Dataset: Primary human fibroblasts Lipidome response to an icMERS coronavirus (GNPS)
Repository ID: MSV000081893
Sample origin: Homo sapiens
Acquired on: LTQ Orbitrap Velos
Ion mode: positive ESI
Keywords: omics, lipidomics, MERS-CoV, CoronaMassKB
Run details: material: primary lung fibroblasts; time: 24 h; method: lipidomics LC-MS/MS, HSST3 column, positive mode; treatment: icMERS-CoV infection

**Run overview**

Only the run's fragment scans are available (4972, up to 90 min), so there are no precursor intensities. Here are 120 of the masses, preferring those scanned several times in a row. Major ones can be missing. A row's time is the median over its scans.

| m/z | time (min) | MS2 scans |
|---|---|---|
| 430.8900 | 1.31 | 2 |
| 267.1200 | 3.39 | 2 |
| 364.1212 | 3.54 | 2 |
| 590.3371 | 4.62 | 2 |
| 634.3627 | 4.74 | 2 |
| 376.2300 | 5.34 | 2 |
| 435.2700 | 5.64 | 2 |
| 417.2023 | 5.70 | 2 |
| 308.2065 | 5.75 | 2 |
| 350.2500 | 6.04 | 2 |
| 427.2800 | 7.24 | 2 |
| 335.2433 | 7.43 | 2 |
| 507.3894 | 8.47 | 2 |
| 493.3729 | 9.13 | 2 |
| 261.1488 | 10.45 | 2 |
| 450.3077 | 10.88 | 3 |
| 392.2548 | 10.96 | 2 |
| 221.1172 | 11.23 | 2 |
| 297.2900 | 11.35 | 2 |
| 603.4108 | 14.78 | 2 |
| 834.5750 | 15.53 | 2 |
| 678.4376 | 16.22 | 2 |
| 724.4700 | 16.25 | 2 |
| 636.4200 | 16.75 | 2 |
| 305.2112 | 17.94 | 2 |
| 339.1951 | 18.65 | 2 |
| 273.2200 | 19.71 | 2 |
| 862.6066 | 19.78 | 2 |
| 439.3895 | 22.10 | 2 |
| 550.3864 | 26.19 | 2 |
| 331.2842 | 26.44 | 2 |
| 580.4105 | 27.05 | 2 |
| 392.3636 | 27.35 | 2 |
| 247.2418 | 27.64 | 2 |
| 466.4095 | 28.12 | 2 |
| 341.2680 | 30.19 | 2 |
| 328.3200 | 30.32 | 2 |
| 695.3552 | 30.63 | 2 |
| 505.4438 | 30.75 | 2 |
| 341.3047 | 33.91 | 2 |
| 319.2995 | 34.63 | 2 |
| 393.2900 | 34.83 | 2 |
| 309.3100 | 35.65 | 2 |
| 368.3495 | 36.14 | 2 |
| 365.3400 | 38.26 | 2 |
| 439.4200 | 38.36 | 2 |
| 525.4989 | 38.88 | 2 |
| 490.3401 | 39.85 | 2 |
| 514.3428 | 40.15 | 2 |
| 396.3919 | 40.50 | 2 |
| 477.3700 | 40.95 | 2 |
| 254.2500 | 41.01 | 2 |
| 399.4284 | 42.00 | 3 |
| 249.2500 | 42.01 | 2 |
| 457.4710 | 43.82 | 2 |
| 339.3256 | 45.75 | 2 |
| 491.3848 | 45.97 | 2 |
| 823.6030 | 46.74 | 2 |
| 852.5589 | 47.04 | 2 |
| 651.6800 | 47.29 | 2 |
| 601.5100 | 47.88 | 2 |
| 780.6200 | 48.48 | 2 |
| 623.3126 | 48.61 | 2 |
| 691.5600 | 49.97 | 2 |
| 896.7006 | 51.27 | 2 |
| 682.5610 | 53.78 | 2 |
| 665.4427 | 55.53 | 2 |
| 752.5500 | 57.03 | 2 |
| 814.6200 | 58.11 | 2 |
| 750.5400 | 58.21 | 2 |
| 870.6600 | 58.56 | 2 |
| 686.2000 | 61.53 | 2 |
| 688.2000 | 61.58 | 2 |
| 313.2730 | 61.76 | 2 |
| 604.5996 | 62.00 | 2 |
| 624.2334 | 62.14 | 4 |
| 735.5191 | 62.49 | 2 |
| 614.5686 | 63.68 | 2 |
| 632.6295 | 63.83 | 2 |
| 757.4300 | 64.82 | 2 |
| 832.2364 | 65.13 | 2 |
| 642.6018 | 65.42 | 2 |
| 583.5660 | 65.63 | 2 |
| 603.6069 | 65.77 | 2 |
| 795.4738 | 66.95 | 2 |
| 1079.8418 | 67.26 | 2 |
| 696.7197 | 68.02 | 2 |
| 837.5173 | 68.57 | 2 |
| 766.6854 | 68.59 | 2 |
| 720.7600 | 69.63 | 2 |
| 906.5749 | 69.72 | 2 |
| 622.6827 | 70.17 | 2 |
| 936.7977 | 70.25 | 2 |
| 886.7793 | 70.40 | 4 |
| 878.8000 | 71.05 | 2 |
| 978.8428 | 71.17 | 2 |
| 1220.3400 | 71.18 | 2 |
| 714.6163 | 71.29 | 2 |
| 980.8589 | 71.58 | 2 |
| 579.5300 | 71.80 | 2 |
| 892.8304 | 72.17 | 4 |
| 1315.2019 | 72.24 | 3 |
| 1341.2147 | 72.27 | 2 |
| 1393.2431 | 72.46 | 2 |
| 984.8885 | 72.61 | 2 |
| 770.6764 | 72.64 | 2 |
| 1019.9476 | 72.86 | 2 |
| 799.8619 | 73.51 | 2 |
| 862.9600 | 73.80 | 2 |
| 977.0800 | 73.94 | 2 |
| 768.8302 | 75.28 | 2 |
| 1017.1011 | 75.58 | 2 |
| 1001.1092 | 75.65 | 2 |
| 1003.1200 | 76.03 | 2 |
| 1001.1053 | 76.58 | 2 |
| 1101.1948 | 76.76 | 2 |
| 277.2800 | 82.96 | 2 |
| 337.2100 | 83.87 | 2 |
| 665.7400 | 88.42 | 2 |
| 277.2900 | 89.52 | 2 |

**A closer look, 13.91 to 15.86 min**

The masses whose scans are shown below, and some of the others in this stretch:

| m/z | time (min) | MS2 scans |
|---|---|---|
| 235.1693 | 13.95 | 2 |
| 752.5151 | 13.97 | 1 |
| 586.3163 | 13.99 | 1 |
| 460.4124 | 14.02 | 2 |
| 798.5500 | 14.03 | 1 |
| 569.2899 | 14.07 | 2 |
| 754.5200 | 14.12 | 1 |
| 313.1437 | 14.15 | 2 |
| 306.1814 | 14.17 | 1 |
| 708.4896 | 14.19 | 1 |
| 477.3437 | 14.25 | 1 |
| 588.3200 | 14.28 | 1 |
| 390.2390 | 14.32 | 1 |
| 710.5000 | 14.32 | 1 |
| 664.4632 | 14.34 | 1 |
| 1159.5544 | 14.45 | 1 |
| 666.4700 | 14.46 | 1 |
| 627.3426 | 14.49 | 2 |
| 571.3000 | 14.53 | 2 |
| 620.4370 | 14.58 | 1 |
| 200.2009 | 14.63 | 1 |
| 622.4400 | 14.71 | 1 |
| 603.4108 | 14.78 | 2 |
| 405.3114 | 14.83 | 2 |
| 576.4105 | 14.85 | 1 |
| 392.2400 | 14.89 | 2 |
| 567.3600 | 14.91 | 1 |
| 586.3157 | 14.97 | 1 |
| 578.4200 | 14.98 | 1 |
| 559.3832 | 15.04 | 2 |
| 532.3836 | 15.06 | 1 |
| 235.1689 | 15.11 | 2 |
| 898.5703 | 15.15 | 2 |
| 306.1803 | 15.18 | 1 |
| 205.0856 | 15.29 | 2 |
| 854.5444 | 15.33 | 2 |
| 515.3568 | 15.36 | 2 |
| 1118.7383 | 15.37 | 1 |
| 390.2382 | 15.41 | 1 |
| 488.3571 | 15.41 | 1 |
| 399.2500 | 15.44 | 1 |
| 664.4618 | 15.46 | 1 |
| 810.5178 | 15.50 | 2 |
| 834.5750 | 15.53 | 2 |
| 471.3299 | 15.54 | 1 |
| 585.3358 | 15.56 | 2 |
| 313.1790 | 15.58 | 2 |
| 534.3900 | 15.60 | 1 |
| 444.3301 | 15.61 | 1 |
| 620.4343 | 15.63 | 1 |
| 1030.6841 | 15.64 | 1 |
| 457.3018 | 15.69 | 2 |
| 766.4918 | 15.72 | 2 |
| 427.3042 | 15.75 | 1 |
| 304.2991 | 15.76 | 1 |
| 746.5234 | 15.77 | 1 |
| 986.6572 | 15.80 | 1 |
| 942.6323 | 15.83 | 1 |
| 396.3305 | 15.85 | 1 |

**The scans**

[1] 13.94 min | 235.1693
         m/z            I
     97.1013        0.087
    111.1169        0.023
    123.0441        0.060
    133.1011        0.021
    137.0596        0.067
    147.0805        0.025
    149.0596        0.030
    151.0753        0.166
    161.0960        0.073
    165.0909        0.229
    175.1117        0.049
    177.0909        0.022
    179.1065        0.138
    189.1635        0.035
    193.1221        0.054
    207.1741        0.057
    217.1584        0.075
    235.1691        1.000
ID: Ion C15H23O2+, likely [M+H]+ of C15H22O2; structure open.

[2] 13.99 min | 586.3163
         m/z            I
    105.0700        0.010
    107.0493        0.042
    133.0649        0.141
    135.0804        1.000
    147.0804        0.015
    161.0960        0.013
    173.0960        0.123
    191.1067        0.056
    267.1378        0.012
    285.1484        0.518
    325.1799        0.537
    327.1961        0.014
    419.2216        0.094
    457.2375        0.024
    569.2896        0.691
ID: The ion is C36H44NO6+. Class: Benzene and substituted derivatives.

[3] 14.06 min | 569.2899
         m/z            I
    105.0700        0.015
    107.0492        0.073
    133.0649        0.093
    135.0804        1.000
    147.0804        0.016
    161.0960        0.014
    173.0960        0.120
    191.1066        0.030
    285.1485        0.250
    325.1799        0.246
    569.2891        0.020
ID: [M+H]+ of C36H40O6; a weak lead is CC(C)(c1ccc(O)cc1)c1ccc(OCC(O)COc2ccc(C(C)(C)c3ccc(OCC4CO4)cc3)cc2)cc1 or something close to it. Class: Benzene and substituted derivatives.

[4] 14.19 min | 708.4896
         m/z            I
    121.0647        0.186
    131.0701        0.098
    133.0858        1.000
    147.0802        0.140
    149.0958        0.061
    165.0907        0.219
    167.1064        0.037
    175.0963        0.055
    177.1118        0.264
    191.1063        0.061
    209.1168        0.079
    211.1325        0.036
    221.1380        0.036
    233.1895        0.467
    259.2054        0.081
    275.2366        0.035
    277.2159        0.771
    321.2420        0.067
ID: Ion C36H70NO12+, likely [M+NH4]+ of C36H66O12; structure open.
Chance of each structure for C36H66O12 [M+NH4]+:
  Octoxynol-11, CC(C)(C)CC(C)(C)c1ccc(OCCOCCOCCOCCOCCOCCOCCOCCOCCOCCOCCO)cc1: 0.27
  CCCCCCCCc1ccc(OCCOCCOCCOCCOCCOCCOCCOCCOCCOCCOCCO)cc1: 0.20
  not listed: 0.53

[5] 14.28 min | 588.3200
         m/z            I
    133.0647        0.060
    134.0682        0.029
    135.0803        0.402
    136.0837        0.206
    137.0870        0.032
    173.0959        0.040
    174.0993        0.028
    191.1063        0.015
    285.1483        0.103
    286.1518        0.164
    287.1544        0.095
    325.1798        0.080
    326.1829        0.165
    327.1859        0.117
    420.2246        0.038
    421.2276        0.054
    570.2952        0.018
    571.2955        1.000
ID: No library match. Tentative formulas, best first: C38H42N3O3+ 0.23. Losses from the precursor: NH3 to 571.2955.

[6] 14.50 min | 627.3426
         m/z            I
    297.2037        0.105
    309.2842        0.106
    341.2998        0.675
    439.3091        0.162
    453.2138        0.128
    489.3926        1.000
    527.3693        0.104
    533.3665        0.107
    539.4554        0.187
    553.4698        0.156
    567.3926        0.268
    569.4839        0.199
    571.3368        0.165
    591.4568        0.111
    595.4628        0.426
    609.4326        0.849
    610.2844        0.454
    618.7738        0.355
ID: Ion formula probably C38H47N2O6+. Another ion of the same compound would help confirm this. Much of the strong signal is not assigned to this ion.

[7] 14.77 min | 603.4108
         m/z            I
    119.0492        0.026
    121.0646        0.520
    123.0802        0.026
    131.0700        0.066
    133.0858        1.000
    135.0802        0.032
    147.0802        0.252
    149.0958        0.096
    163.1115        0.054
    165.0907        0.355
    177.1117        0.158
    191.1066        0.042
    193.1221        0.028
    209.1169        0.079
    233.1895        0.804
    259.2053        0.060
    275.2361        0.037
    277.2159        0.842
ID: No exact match. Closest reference: Nonoxynol-9, CCCCCCCCCc1ccc(OCCOCCOCCOCCOCCOCCOCCOCCOCCO)cc1 ([M+H]+ 617.4259), shifted by -14.0157 (-CH2). Ion C32H59O10+, neutral C32H58O10. Likely change: one CH2 fewer (demethylated form or lower homolog). Treat the relationship as a lead only.

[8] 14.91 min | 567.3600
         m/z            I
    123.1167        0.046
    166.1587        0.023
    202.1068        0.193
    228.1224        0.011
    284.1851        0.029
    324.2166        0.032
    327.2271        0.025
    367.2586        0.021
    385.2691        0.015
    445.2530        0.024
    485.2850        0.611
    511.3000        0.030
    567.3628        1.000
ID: Ion C30H51N2O8+, likely [M+H]+ of C30H50N2O8; structure open.

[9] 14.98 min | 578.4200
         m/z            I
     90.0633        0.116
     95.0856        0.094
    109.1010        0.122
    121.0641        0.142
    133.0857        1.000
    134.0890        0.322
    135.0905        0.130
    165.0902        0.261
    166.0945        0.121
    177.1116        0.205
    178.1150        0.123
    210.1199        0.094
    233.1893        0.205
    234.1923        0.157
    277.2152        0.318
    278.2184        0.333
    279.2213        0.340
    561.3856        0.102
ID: The ion is C28H61NNaO9+. Another ion of the same compound would help confirm this.

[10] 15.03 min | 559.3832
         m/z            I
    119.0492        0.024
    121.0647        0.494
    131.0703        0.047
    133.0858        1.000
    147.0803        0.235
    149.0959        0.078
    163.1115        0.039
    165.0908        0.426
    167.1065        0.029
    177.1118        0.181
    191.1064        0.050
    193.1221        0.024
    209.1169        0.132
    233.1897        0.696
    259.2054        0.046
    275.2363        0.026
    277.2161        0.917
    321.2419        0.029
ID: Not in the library, but it fragments like Nonoxynol-9 (CCCCCCCCCc1ccc(OCCOCCOCCOCCOCCOCCOCCOCCOCCO)cc1) offset by -58.0419 = -C3H6O. Formula C30H54O9, [M+H]+. Treat the relationship as a lead only.

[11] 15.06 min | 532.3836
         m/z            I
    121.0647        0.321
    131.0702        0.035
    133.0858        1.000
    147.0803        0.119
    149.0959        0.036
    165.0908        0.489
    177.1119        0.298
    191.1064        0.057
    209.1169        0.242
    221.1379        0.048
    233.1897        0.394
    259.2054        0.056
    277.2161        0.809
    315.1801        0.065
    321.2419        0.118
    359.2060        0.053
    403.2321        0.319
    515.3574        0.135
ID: [M+NH4]+ of C28H50O8; a weak lead is CC(C)(C)CC(C)(C)c1ccc(OCCOCCOCCOCCOCCOCCOCCO)cc1 or something close to it. Class: Benzene and substituted derivatives.
Chance of each structure for C28H50O8 [M+NH4]+:
  CC(C)(C)CC(C)(C)c1ccc(OCCOCCOCCOCCOCCOCCOCCO)cc1: 0.43
  not listed: 0.57

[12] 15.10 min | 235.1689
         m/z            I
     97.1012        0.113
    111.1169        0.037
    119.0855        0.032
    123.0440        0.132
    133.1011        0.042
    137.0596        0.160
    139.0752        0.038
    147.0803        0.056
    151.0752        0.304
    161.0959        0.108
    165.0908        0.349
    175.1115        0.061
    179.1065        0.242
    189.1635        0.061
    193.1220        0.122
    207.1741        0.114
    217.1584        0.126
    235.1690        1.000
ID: The ion is C15H23O2+.

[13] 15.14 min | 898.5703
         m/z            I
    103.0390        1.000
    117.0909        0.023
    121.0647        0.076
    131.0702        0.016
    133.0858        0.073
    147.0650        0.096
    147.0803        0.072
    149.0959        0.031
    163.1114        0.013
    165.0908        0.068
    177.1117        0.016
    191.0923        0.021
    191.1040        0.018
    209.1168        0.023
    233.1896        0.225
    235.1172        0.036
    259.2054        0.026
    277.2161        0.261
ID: Ion C44H84NO17+, likely [M+NH4]+ of C44H80O17; structure open.
Chance of each structure for C44H80O17 [M+NH4]+:
  CCCCCCCCc1ccc(OCCOCCOCCOCCOCCOCCOCCOCCOCCOCCOCCOCCOCCOCCOCC(=O)O)cc1: 0.19
  CC(C)(C)CC(C)(C)c1ccc(OCCOCCOCCOCCOCCOCCOCCOCCOCCOCCOCCOCCOCCOCCOCC(=O)O)cc1 (in silico): 0.09
  not listed: 0.72

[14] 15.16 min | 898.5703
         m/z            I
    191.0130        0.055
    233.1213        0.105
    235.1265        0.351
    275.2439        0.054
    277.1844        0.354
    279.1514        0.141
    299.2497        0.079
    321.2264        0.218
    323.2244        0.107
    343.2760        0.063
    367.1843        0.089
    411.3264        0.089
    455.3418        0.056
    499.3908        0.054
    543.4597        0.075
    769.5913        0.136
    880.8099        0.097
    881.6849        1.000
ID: The ion is C44H84NO17+. This scan alone may not settle the call. Much of the strong signal is not assigned to this ion.

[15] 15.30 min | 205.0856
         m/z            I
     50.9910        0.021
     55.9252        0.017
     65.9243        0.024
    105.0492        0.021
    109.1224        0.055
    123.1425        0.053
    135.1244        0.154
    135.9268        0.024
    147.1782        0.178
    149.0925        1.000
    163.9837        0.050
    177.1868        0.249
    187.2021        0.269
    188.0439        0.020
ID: Ion formula probably C12H13O3+. This scan alone may not settle the call. Much of the strong signal is not assigned to this ion.

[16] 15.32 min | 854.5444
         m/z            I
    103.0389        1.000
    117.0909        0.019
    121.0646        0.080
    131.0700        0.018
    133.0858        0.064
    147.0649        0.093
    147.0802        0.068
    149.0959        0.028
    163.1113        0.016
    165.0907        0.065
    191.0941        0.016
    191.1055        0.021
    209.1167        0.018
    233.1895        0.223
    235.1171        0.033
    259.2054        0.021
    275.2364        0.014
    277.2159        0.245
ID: [M+NH4]+ of C42H76O16; a weak lead is CCCCCCCCc1ccc(OCCOCCOCCOCCOCCOCCOCCOCCOCCOCCOCCOCCOCCOCC(=O)O)cc1 or something close to it.

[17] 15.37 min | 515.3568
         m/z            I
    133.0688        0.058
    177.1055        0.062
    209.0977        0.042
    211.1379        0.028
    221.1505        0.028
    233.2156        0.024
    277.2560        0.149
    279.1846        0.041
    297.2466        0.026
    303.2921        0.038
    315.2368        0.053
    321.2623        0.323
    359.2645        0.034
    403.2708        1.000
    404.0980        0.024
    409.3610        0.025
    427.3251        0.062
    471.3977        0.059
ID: Tentatively CC(C)(C)CC(C)(C)c1ccc(OCCOCCOCCOCCOCCOCCOCCO)cc1 (C28H50O8, [M+H]+). Class: Benzene and substituted derivatives. This scan alone may not settle the call.
Chance of each structure for C28H50O8 [M+H]+:
  CC(C)(C)CC(C)(C)c1ccc(OCCOCCOCCOCCOCCOCCOCCO)cc1: 0.61
  CCCCCCCCc1ccc(OCCOCCOCCOCCOCCOCCOCCO)cc1: 0.03
  not listed: 0.36

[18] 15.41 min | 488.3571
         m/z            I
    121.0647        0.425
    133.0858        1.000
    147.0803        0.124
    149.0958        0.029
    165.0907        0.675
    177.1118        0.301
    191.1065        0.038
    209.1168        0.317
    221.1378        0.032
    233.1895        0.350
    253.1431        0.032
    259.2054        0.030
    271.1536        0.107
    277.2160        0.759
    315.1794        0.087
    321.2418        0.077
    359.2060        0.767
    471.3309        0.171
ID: [M+NH4]+ of C26H46O7; a weak lead is CC(C)(C)CC(C)(C)c1ccc(OCCOCCOCCOCCOCCOCCO)cc1 or something close to it. Class: Benzene and substituted derivatives.
Chance of each structure for C26H46O7 [M+NH4]+:
  CC(C)(C)CC(C)(C)c1ccc(OCCOCCOCCOCCOCCOCCO)cc1: 0.42
  not listed: 0.58

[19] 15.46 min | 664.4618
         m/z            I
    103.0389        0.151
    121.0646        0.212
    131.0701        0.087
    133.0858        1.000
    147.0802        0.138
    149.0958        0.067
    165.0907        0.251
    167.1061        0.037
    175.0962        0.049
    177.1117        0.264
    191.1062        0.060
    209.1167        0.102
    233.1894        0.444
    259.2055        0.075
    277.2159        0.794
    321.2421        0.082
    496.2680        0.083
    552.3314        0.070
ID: [M+NH4]+ of C34H62O11; a weak lead is Oxtoxynol-10, CC(C)(C)CC(C)(C)c1ccc(OCCOCCOCCOCCOCCOCCOCCOCCOCCOCCO)cc1 or something close to it. Class: Benzene and substituted derivatives.
Chance of each structure for C34H62O11 [M+NH4]+:
  Oxtoxynol-10, CC(C)(C)CC(C)(C)c1ccc(OCCOCCOCCOCCOCCOCCOCCOCCOCCOCCO)cc1: 0.29
  CCCCCCCCc1ccc(OCCOCCOCCOCCOCCOCCOCCOCCOCCOCCO)cc1: 0.09
  CCCCCC(C)(C)c1ccc(OCCOCCOCCOCCOCCOCCOCCOCCOCCOCCO)cc1: 0.03
  not listed: 0.59

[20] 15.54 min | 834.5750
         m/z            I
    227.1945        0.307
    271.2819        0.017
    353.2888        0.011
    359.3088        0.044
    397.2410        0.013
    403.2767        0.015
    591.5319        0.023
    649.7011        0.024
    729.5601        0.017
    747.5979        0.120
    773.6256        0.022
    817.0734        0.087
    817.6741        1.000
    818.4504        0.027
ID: Ion formula probably C40H84NO16+. This scan alone may not settle the call. Much of the strong signal is not assigned to this ion.

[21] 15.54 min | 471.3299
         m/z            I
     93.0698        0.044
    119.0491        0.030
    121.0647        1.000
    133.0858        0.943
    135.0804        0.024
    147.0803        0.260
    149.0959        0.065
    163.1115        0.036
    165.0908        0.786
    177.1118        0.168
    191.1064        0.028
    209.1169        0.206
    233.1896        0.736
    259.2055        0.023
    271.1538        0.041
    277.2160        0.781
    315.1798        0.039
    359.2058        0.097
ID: [M+H]+ of C26H46O7; a weak lead is CC(C)(C)CC(C)(C)c1ccc(OCCOCCOCCOCCOCCOCCO)cc1 or something close to it. Class: Benzene and substituted derivatives.
Chance of each structure for C26H46O7 [M+H]+:
  CC(C)(C)CC(C)(C)c1ccc(OCCOCCOCCOCCOCCOCCO)cc1: 0.39
  not listed: 0.61

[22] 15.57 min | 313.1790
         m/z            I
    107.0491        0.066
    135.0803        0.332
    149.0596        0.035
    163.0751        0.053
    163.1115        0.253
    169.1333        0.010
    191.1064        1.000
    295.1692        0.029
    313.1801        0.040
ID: Ion C20H25O3+, likely [M+H]+ of C20H24O3; structure open.
Chance of each structure for C20H24O3 [M+H]+:
  2-[[4-[2-(4-ethoxyphenyl)propan-2-yl]phenoxy]methyl]oxirane, CCOc1ccc(C(C)(C)c2ccc(OCC3CO3)cc2)cc1: 0.22
  COc1ccc(C(C)(C)c2ccc(OC(C)=O)c(C)c2)cc1C: 0.06
  CCOc1ccc(C(C(=O)CC)c2ccc(OCC)cc2)cc1 (in silico): 0.04
  not listed: 0.68

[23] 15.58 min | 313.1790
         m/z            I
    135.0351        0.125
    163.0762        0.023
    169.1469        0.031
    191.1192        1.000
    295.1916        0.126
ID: The ion is C20H25O3+. This scan alone may not settle the call. Much of the strong signal is not assigned to this ion.

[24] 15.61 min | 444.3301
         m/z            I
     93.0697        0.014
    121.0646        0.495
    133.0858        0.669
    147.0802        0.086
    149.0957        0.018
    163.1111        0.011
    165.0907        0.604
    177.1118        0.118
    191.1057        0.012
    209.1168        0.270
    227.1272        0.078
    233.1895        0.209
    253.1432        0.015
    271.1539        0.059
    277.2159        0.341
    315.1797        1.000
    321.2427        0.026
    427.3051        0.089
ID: Tentatively CC(C)(C)CC(C)(C)c1ccc(OCCOCCOCCOCCOCCO)cc1 (C24H42O6, [M+NH4]+). Class: Benzene and substituted derivatives.
Chance of each structure for C24H42O6 [M+NH4]+:
  CC(C)(C)CC(C)(C)c1ccc(OCCOCCOCCOCCOCCO)cc1: 0.58
  CCCCCC(C)(C)c1ccc(OCCOCCOCCOCCOCCO)cc1: 0.04
  not listed: 0.38

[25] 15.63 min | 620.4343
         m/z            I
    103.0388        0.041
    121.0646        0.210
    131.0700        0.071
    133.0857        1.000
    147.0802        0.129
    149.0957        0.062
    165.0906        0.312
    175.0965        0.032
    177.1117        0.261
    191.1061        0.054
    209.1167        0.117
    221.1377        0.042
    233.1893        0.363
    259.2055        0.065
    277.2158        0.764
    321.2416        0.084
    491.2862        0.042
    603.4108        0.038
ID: [M+NH4]+ of C32H58O10; a weak lead is CCCCCCCCc1ccc(OCCOCCOCCOCCOCCOCCOCCOCCOCCO)cc1 or something close to it. Class: Benzene and substituted derivatives.

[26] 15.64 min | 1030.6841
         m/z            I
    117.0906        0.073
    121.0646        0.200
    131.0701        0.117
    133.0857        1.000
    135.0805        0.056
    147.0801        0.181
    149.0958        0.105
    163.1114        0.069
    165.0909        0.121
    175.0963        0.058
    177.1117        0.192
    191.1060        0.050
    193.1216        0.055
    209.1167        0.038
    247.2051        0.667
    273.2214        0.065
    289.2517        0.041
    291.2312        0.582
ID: Ion formula probably C51H100NO19+.
Chance of each structure for C51H96O19 [M+NH4]+:
  CCCCCCCCCc1ccc(OCCOCCOCCOCCOCCOCCOCCOCCOCCOCCOCCOCCOCCOCCOCCOCCOCCOCCO)cc1: 0.39
  not listed: 0.61

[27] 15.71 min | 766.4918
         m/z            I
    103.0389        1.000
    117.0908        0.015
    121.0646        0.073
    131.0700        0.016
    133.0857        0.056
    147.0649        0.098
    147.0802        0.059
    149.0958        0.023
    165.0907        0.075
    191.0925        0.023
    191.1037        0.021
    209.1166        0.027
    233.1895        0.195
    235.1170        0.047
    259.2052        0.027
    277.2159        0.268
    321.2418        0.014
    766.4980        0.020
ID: [M+NH4]+ of C38H68O14; a weak lead is CCCCCCCCc1ccc(OCCOCCOCCOCCOCCOCCOCCOCCOCCOCCOCCOCC(=O)O)cc1 or something close to it.
Chance of each structure for C38H68O14 [M+NH4]+:
  CCCCCCCCc1ccc(OCCOCCOCCOCCOCCOCCOCCOCCOCCOCCOCCOCC(=O)O)cc1: 0.20
  CC(C)(C)CC(C)(C)c1ccc(OCCOCCOCCOCCOCCOCCOCCOCCOCCOCCOCCOCC(=O)O)cc1 (in silico): 0.13
  not listed: 0.67

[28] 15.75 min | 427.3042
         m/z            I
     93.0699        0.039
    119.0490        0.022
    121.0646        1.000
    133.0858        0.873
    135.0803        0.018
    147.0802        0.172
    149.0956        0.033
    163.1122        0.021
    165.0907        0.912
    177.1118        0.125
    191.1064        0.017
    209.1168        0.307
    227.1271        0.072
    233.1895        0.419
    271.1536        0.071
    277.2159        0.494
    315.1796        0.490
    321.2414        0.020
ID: [M+H]+ of C24H42O6; a weak lead is CC(C)(C)CC(C)(C)c1ccc(OCCOCCOCCOCCOCCO)cc1 or something close to it. Class: Benzene and substituted derivatives.
Chance of each structure for C24H42O6 [M+H]+:
  CC(C)(C)CC(C)(C)c1ccc(OCCOCCOCCOCCOCCO)cc1: 0.40
  CCCCCC(C)(C)c1ccc(OCCOCCOCCOCCOCCO)cc1: 0.04
  not listed: 0.56

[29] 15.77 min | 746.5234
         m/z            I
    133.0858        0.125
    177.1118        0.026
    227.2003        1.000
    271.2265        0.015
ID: [M+NH4]+ of C36H72O14; a weak lead is CCCCCCCCCCCC(=O)OCCOCCOCCOCCOCCOCCOCCOCCOCCOCCOCCOCCO or something close to it. Class: Fatty Acyls.
Chance of each structure for C36H72O14 [M+NH4]+:
  CCCCCCCCCCCC(=O)OCCOCCOCCOCCOCCOCCOCCOCCOCCOCCOCCOCCO: 0.32
  not listed: 0.68

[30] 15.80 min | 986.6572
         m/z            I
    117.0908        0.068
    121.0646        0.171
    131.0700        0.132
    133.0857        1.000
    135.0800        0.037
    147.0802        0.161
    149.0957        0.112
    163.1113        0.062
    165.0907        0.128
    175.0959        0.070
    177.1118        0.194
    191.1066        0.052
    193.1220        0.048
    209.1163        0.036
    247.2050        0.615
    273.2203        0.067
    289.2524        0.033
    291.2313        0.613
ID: [M+NH4]+ of C49H92O18; a weak lead is CCCCCCCCCc1ccc(OCCOCCOCCOCCOCCOCCOCCOCCOCCOCCOCCOCCOCCOCCOCCOCCOCCO)cc1 or something close to it.
Chance of each structure for C49H92O18 [M+NH4]+:
  CCCCCCCCCc1ccc(OCCOCCOCCOCCOCCOCCOCCOCCOCCOCCOCCOCCOCCOCCOCCOCCOCCO)cc1: 0.36
  not listed: 0.64

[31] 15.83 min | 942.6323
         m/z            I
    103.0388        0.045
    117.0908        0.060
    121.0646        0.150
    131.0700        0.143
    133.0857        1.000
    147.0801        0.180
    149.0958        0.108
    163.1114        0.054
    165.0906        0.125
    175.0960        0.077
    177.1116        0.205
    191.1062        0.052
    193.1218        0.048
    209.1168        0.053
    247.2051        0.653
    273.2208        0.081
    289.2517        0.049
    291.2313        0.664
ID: [M+NH4]+ of C47H88O17; a weak lead is CCCCCCCCCc1ccc(OCCOCCOCCOCCOCCOCCOCCOCCOCCOCCOCCOCCOCCOCCOCCOCCO)cc1 or something close to it.
Chance of each structure for C47H88O17 [M+NH4]+:
  CCCCCCCCCc1ccc(OCCOCCOCCOCCOCCOCCOCCOCCOCCOCCOCCOCCOCCOCCOCCOCCO)cc1: 0.19
  CCCCCC(C)(CC)c1ccc(OCCOCCOCCOCCOCCOCCOCCOCCOCCOCCOCCOCCOCCOCCOCCOCCO)cc1: 0.05
  CCCCCCC(C)(C)c1ccc(OCCOCCOCCOCCOCCOCCOCCOCCOCCOCCOCCOCCOCCOCCOCCOCCO)cc1: 0.04
  CCCC(C)(CC(C)C)c1ccc(OCCOCCOCCOCCOCCOCCOCCOCCOCCOCCOCCOCCOCCOCCOCCOCCO)cc1: 0.03
  not listed: 0.69

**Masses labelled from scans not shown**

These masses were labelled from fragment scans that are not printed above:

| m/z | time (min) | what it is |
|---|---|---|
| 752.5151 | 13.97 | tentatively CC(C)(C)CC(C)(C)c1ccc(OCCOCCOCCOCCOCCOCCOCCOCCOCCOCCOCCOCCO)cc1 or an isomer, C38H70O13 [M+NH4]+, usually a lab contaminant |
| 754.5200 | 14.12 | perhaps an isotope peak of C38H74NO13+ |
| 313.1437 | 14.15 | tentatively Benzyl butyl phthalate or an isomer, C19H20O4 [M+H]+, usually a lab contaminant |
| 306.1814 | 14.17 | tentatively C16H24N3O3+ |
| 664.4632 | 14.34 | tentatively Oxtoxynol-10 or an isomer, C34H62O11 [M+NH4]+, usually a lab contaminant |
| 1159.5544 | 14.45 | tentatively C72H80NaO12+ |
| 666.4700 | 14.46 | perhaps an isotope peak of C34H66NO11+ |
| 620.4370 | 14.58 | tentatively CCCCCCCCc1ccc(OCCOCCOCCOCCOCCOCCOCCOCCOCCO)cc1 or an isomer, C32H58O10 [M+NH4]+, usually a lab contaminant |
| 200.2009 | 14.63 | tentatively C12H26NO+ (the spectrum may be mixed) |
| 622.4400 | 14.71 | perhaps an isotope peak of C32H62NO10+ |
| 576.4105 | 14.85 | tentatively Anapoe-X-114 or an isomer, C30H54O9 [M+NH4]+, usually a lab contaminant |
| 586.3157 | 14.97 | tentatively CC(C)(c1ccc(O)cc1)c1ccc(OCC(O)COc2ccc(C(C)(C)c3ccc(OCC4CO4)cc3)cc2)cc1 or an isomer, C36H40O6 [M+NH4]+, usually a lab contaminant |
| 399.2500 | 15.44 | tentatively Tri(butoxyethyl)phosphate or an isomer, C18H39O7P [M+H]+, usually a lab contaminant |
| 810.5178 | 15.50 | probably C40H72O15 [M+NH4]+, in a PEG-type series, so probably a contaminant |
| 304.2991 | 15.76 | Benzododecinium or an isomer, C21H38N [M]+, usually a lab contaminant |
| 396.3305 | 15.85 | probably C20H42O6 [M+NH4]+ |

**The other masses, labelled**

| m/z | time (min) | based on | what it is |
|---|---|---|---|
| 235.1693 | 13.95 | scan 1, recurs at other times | probably C15H22O2 [M+H]+ (perhaps background, or a peak's tail) |
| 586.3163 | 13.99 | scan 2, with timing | probably [M+NH4]+ of the molecule that gives 569.2899 (C36H40O6), usually a lab contaminant |
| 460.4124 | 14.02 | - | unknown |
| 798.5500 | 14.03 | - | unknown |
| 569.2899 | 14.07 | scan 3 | tentatively CC(C)(c1ccc(O)cc1)c1ccc(OCC(O)COc2ccc(C(C)(C)c3ccc(OCC4CO4)cc3)cc2)cc1 or an isomer, C36H40O6 [M+H]+, usually a lab contaminant |
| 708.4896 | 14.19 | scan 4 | probably C36H66O12 [M+NH4]+ |
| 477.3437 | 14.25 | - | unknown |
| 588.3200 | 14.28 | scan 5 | unknown |
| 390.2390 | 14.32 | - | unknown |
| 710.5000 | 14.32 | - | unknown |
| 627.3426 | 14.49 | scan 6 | tentatively C38H47N2O6+ (the spectrum may be mixed) |
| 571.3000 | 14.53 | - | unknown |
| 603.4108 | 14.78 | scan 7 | probably C32H58O10 [M+H]+ |
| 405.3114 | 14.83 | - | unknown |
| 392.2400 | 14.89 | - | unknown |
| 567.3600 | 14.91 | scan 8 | probably C30H50N2O8 [M+H]+ |
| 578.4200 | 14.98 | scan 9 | probably C28H61NNaO9+ |
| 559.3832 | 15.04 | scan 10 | probably C30H54O9 [M+H]+ |
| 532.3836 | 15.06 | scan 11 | tentatively CC(C)(C)CC(C)(C)c1ccc(OCCOCCOCCOCCOCCOCCOCCO)cc1 or an isomer, C28H50O8 [M+NH4]+, usually a lab contaminant |
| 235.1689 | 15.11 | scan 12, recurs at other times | C15H23O2+ (perhaps background, or a peak's tail) |
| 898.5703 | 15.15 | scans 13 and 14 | probably C44H80O17 [M+NH4]+, in a PEG-type series, so probably a contaminant |
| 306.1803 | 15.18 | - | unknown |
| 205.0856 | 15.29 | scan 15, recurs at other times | tentatively C12H13O3+ (the spectrum may be mixed) (perhaps background, or a peak's tail) |
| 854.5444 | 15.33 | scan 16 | tentatively CCCCCCCCc1ccc(OCCOCCOCCOCCOCCOCCOCCOCCOCCOCCOCCOCCOCCOCC(=O)O)cc1 or an isomer, C42H76O16 [M+NH4]+, usually a lab contaminant |
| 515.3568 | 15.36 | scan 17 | tentatively CC(C)(C)CC(C)(C)c1ccc(OCCOCCOCCOCCOCCOCCOCCO)cc1, C28H50O8 [M+H]+, usually a lab contaminant |
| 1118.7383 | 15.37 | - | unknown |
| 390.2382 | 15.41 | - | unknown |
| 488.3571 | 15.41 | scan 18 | tentatively CC(C)(C)CC(C)(C)c1ccc(OCCOCCOCCOCCOCCOCCO)cc1 or an isomer, C26H46O7 [M+NH4]+, usually a lab contaminant |
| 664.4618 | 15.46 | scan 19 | tentatively Oxtoxynol-10 or an isomer, C34H62O11 [M+NH4]+, usually a lab contaminant |
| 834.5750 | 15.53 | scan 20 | tentatively C40H84NO16+ (the spectrum may be mixed) |
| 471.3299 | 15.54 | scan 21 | tentatively CC(C)(C)CC(C)(C)c1ccc(OCCOCCOCCOCCOCCOCCO)cc1 or an isomer, C26H46O7 [M+H]+, usually a lab contaminant |
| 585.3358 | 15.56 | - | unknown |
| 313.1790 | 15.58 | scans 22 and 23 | probably C20H24O3 [M+H]+ |
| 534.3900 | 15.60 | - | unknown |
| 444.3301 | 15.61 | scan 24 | tentatively CC(C)(C)CC(C)(C)c1ccc(OCCOCCOCCOCCOCCO)cc1, C24H42O6 [M+NH4]+, usually a lab contaminant |
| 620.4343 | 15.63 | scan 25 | tentatively CCCCCCCCc1ccc(OCCOCCOCCOCCOCCOCCOCCOCCOCCO)cc1 or an isomer, C32H58O10 [M+NH4]+, usually a lab contaminant |
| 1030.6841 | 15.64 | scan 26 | tentatively C51H100NO19+ |
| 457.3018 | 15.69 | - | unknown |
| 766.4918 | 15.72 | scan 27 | tentatively CCCCCCCCc1ccc(OCCOCCOCCOCCOCCOCCOCCOCCOCCOCCOCCOCC(=O)O)cc1 or an isomer, C38H68O14 [M+NH4]+, usually a lab contaminant |
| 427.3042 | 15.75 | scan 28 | tentatively CC(C)(C)CC(C)(C)c1ccc(OCCOCCOCCOCCOCCO)cc1 or an isomer, C24H42O6 [M+H]+, usually a lab contaminant |
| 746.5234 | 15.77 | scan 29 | tentatively CCCCCCCCCCCC(=O)OCCOCCOCCOCCOCCOCCOCCOCCOCCOCCOCCOCCO or an isomer, C36H72O14 [M+NH4]+, usually a lab contaminant |
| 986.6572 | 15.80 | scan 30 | tentatively CCCCCCCCCc1ccc(OCCOCCOCCOCCOCCOCCOCCOCCOCCOCCOCCOCCOCCOCCOCCOCCOCCO)cc1 or an isomer, C49H92O18 [M+NH4]+, usually a lab contaminant |
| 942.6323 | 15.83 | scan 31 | tentatively CCCCCCCCCc1ccc(OCCOCCOCCOCCOCCOCCOCCOCCOCCOCCOCCOCCOCCOCCOCCOCCO)cc1 or an isomer, C47H88O17 [M+NH4]+, usually a lab contaminant |

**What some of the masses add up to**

- At 14.07 min, 2 masses probably come from one molecule, tentatively CC(C)(c1ccc(O)cc1)c1ccc(OCC(O)COc2ccc(C(C)(C)c3ccc(OCC4CO4)cc3)cc2)cc1 or an isomer (C36H40O6), usually a lab contaminant: 569.2899 [M+H]+ and 586.3163 [M+NH4]+.